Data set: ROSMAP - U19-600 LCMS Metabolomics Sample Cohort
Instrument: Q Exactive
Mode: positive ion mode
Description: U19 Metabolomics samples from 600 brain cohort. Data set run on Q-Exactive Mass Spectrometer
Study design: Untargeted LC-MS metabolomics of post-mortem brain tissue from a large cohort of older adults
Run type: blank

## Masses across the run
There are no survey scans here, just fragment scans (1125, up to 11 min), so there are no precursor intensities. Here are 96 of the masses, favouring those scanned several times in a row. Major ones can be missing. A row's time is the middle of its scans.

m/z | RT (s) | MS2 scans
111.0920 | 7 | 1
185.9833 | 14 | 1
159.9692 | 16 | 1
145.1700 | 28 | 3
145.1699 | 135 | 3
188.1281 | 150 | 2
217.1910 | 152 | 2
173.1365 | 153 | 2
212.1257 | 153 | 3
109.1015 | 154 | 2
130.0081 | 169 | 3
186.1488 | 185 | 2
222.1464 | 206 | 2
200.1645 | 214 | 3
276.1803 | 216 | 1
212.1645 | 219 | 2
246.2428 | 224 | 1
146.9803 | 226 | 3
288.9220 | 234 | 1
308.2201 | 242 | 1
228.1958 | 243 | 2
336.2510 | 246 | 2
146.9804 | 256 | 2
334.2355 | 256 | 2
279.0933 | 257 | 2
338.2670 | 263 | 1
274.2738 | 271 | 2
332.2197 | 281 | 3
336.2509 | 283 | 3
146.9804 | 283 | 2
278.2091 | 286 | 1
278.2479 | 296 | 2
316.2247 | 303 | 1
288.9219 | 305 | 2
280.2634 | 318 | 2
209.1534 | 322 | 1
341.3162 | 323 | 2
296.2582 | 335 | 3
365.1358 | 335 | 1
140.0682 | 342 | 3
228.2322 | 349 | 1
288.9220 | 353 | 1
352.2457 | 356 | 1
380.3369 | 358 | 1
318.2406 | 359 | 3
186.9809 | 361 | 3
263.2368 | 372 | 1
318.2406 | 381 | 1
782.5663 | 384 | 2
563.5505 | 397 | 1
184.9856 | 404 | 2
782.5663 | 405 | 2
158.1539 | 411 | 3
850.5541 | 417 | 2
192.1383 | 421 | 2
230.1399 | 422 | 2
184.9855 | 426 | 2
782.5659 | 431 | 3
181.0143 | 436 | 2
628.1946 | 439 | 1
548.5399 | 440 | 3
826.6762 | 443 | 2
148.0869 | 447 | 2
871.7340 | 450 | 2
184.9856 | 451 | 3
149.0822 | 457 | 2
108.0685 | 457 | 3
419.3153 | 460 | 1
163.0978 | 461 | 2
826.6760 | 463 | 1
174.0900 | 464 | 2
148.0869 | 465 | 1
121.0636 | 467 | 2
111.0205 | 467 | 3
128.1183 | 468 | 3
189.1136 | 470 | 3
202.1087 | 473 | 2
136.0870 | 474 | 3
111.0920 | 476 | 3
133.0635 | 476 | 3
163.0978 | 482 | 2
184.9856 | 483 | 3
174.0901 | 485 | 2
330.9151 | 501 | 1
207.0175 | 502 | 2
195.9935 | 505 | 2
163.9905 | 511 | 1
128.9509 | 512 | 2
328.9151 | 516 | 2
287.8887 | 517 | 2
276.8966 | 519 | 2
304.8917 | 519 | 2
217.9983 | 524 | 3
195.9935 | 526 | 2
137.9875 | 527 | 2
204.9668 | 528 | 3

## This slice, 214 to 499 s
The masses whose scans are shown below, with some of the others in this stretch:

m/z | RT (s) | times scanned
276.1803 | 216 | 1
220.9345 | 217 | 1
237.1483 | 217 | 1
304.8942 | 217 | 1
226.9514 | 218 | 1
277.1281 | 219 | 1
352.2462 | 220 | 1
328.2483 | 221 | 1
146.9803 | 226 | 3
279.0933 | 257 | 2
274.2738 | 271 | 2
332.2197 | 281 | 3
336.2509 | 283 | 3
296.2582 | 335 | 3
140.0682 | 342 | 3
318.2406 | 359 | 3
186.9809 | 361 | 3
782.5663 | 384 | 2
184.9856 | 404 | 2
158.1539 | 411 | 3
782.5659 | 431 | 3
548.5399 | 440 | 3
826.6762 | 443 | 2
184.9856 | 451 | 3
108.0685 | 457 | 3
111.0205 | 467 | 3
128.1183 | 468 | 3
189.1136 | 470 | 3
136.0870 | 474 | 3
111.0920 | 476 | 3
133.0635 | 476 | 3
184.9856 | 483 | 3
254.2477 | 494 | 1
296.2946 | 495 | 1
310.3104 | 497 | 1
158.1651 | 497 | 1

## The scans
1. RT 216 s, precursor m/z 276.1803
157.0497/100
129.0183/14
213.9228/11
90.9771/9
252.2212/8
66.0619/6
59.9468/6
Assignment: Tentative composition C13H26NO5+. A better scan would help confirm this. Some main peaks are unassigned, so the spectrum may be mixed.

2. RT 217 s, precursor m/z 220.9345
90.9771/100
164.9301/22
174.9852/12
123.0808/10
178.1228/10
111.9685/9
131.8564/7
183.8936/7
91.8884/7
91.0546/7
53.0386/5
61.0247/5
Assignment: Reads as inorganic or metal-containing ion. Estimated probability 0.80.

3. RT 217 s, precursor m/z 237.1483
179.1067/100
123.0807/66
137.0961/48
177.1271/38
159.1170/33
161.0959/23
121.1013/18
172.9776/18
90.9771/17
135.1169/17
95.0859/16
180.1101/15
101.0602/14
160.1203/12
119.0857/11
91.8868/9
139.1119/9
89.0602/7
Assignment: Ion C14H21O3+, likely [M+H]+ of C14H20O3; structure open. Estimated probability 0.78.
Structure candidates for C14H20O3 [M+H]+, most likely first: CC(=O)C=C(C)C12OOC(C=C1C)CC2(C)C, p=47% | CC(=O)C=C(C)C12OC1(C)C1OC1CC2(C)C, p=12% | 4-[5-(4-oxopentan-2-yl)furan-2-yl]pentan-2-one, CC(=O)CC(C)c1ccc(C(C)CC(C)=O)o1, p=10% | not listed, p=31%
Assigned peaks: m/z 95.0859 C7H11+ | m/z 101.0602 C5H9O2+ | m/z 119.0857 C9H11+ | m/z 121.1013 C9H13+ | m/z 123.0807 C8H11O+ | m/z 135.1169 C10H15+ | m/z 137.0961 C9H13O+ | m/z 139.1119 C9H15O+ (loss of C5H6O2) | m/z 159.1170 C12H15+ (loss of C2H6O3) | m/z 161.0959 C11H13O+ (loss of C3H8O2) | m/z 177.1271 C12H17O+ (loss of C2H4O2) | m/z 179.1067 C11H15O2+ (loss of C3H6O)

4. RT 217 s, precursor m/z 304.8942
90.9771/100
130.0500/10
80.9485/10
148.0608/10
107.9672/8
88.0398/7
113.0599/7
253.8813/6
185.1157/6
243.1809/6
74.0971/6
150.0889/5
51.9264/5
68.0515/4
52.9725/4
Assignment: Reads as inorganic or metal-containing ion. A better scan would help confirm this. Estimated probability 0.78.

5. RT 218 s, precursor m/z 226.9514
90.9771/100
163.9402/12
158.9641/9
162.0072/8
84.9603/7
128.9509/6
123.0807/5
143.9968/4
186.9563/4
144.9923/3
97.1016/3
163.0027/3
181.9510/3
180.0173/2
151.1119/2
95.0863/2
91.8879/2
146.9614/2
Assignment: Reads as salt cluster ion. Estimated probability 0.80.

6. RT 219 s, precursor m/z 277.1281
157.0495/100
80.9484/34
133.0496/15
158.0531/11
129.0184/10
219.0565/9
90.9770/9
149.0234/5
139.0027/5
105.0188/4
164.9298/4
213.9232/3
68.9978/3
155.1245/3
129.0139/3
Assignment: [M+H]+ of C12H20O7, probably Triethyl citrate, CCOC(=O)CC(O)(CC(=O)OCC)C(=O)OCC. Estimated probability 0.83. Likely class: Carboxylic acids and derivatives.
Structure candidates for C12H20O7 [M+H]+, most likely first: Triethyl citrate, CCOC(=O)CC(O)(CC(=O)OCC)C(=O)OCC, p=83% | not listed, p=17%
Assigned peaks: m/z 105.0188 C3H5O4+ | m/z 129.0184 C5H5O4+ | m/z 133.0496 C5H9O4+ | m/z 149.0234 C8H5O3+ | m/z 157.0495 C7H9O4+

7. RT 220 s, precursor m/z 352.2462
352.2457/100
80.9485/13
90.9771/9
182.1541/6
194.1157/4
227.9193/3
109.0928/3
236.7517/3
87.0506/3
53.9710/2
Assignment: Tentative composition C18H35NNaO4+. This ion alone may not settle the call.

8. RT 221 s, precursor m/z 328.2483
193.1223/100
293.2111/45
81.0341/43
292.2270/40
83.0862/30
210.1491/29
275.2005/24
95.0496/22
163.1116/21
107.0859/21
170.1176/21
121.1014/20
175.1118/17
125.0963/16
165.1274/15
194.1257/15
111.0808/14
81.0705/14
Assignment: Tentative composition C18H34NO4+. Estimated probability 0.84.
Assigned peaks: m/z 81.0341 C5H5O+ | m/z 81.0705 C6H9+ | m/z 83.0862 C6H11+ | m/z 95.0496 C6H7O+ | m/z 107.0859 C8H11+ | m/z 111.0808 C7H11O+ | m/z 121.1014 C9H13+ | m/z 125.0963 C8H13O+ | m/z 163.1116 C11H15O+ | m/z 165.1274 C11H17O+ | m/z 170.1176 C9H16NO2+ | m/z 175.1118 C12H15O+ | m/z 210.1491 C12H20NO2+ | m/z 275.2005 C18H27O2+ (loss of 2 H2O + NH3) | m/z 292.2270 C18H30NO2+ (loss of 2 H2O) | m/z 293.2111 C18H29O3+ (loss of H2O + NH3)

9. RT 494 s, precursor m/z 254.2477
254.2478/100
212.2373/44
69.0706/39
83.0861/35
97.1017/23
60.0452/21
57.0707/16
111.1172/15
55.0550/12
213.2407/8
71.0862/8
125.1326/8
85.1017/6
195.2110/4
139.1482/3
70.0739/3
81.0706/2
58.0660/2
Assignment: Ion C16H32NO+, likely [M+H]+ of C16H31NO; structure open. Estimated probability 0.82.
Assigned peaks: m/z 55.0550 C4H7+ | m/z 57.0707 C4H9+ | m/z 60.0452 C2H6NO+ | m/z 69.0706 C5H9+ | m/z 71.0862 C5H11+ | m/z 81.0706 C6H9+ | m/z 83.0861 C6H11+ | m/z 85.1017 C6H13+ | m/z 97.1017 C7H13+ | m/z 111.1172 C8H15+ | m/z 125.1326 C9H17+ | m/z 139.1482 C10H19+ | m/z 195.2110 C14H27+ (loss of C2H5NO) | m/z 212.2373 C14H30N+ (loss of C2H2O) | m/z 254.2478 C16H32NO+ (precursor)

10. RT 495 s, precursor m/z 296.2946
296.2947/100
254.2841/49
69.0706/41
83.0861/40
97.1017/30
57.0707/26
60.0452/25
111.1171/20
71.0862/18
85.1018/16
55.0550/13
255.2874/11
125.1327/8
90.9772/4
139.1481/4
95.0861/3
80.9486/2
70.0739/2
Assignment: Ion formula C19H38NO+; adduct and structure open. Estimated probability 1.00.
Assigned peaks: m/z 55.0550 C4H7+ | m/z 57.0707 C4H9+ | m/z 60.0452 C2H6NO+ | m/z 69.0706 C5H9+ | m/z 71.0862 C5H11+ | m/z 83.0861 C6H11+ | m/z 85.1018 C6H13+ | m/z 95.0861 C7H11+ | m/z 97.1017 C7H13+ | m/z 111.1171 C8H15+ | m/z 125.1327 C9H17+ | m/z 139.1481 C10H19+ | m/z 254.2841 C17H36N+ (loss of C2H2O) | m/z 296.2947 C19H38NO+ (precursor)

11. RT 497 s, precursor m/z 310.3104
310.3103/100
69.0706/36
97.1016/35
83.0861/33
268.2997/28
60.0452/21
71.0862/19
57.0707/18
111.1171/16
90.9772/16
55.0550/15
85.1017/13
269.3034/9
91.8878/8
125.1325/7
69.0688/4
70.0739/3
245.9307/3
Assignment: Ion formula C20H40NO+; adduct and structure open. Estimated probability 1.00.
Assigned peaks: m/z 55.0550 C4H7+ | m/z 57.0707 C4H9+ | m/z 60.0452 C2H6NO+ | m/z 69.0706 C5H9+ | m/z 71.0862 C5H11+ | m/z 83.0861 C6H11+ | m/z 85.1017 C6H13+ | m/z 97.1016 C7H13+ | m/z 111.1171 C8H15+ | m/z 125.1325 C9H17+ | m/z 268.2997 C18H38N+ (loss of C2H2O) | m/z 310.3103 C20H40NO+ (precursor)

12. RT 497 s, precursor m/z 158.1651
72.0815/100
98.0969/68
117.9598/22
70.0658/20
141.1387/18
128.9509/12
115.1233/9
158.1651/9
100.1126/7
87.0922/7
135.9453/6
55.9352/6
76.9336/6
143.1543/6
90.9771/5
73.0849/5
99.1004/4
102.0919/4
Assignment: Ion C8H20N3+, likely [M+H]+ of C8H19N3; structure open. Estimated probability 0.96. Likely class: Organonitrogen compounds.
Structure candidates for C8H19N3 [M+H]+, most likely first: 1,4,7-Triazacycloundecane, C1CCNCCNCCNC1, p=50% | 1,4,8-triazacycloundecane, C1CNCCCNCCNC1, p=5% | not listed, p=45%
Assigned peaks: m/z 70.0658 C4H8N+ (loss of C4H12N2) | m/z 72.0815 C4H10N+ (loss of C4H10N2) | m/z 87.0922 C4H11N2+ (loss of C4H9N) | m/z 98.0969 C6H12N+ (loss of C2H8N2) | m/z 100.1126 C6H14N+ (loss of C2H6N2) | m/z 115.1233 C6H15N2+ (loss of C2H5N) | m/z 141.1387 C8H17N2+ (loss of NH3) | m/z 158.1651 C8H20N3+ (precursor)

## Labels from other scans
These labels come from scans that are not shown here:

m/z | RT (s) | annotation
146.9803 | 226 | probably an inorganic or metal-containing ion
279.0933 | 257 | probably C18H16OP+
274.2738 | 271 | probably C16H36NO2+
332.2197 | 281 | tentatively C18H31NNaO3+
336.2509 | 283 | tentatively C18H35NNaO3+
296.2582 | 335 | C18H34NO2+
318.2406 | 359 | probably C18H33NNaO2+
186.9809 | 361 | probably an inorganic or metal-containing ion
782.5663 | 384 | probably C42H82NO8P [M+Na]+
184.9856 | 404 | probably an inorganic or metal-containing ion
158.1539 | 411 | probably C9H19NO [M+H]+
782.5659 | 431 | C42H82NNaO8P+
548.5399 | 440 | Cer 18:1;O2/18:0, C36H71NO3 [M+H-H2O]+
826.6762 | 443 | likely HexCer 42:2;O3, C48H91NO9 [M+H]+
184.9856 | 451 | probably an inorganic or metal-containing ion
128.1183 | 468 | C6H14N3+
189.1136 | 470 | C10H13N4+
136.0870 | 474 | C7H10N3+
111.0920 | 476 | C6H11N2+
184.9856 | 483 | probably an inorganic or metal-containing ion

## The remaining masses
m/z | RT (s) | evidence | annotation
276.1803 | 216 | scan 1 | tentatively C13H26NO5+ (the spectrum may be mixed)
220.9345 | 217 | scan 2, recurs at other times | probably an inorganic or metal-containing ion (perhaps background, or a peak's tail)
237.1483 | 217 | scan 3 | probably C14H20O3 [M+H]+
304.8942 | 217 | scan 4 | probably an inorganic or metal-containing ion
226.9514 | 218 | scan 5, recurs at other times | probably a salt cluster ion (perhaps background, or a peak's tail)
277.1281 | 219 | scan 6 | likely Triethyl citrate, C12H20O7 [M+H]+, usually a lab contaminant
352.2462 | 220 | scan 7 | tentatively C18H35NNaO4+
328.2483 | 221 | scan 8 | tentatively C18H34NO4+
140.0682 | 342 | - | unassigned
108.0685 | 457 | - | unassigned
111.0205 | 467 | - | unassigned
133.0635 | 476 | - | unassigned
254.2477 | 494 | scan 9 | probably C16H31NO [M+H]+
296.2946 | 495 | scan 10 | C19H38NO+
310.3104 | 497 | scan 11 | C20H40NO+
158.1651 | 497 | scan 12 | probably C8H19N3 [M+H]+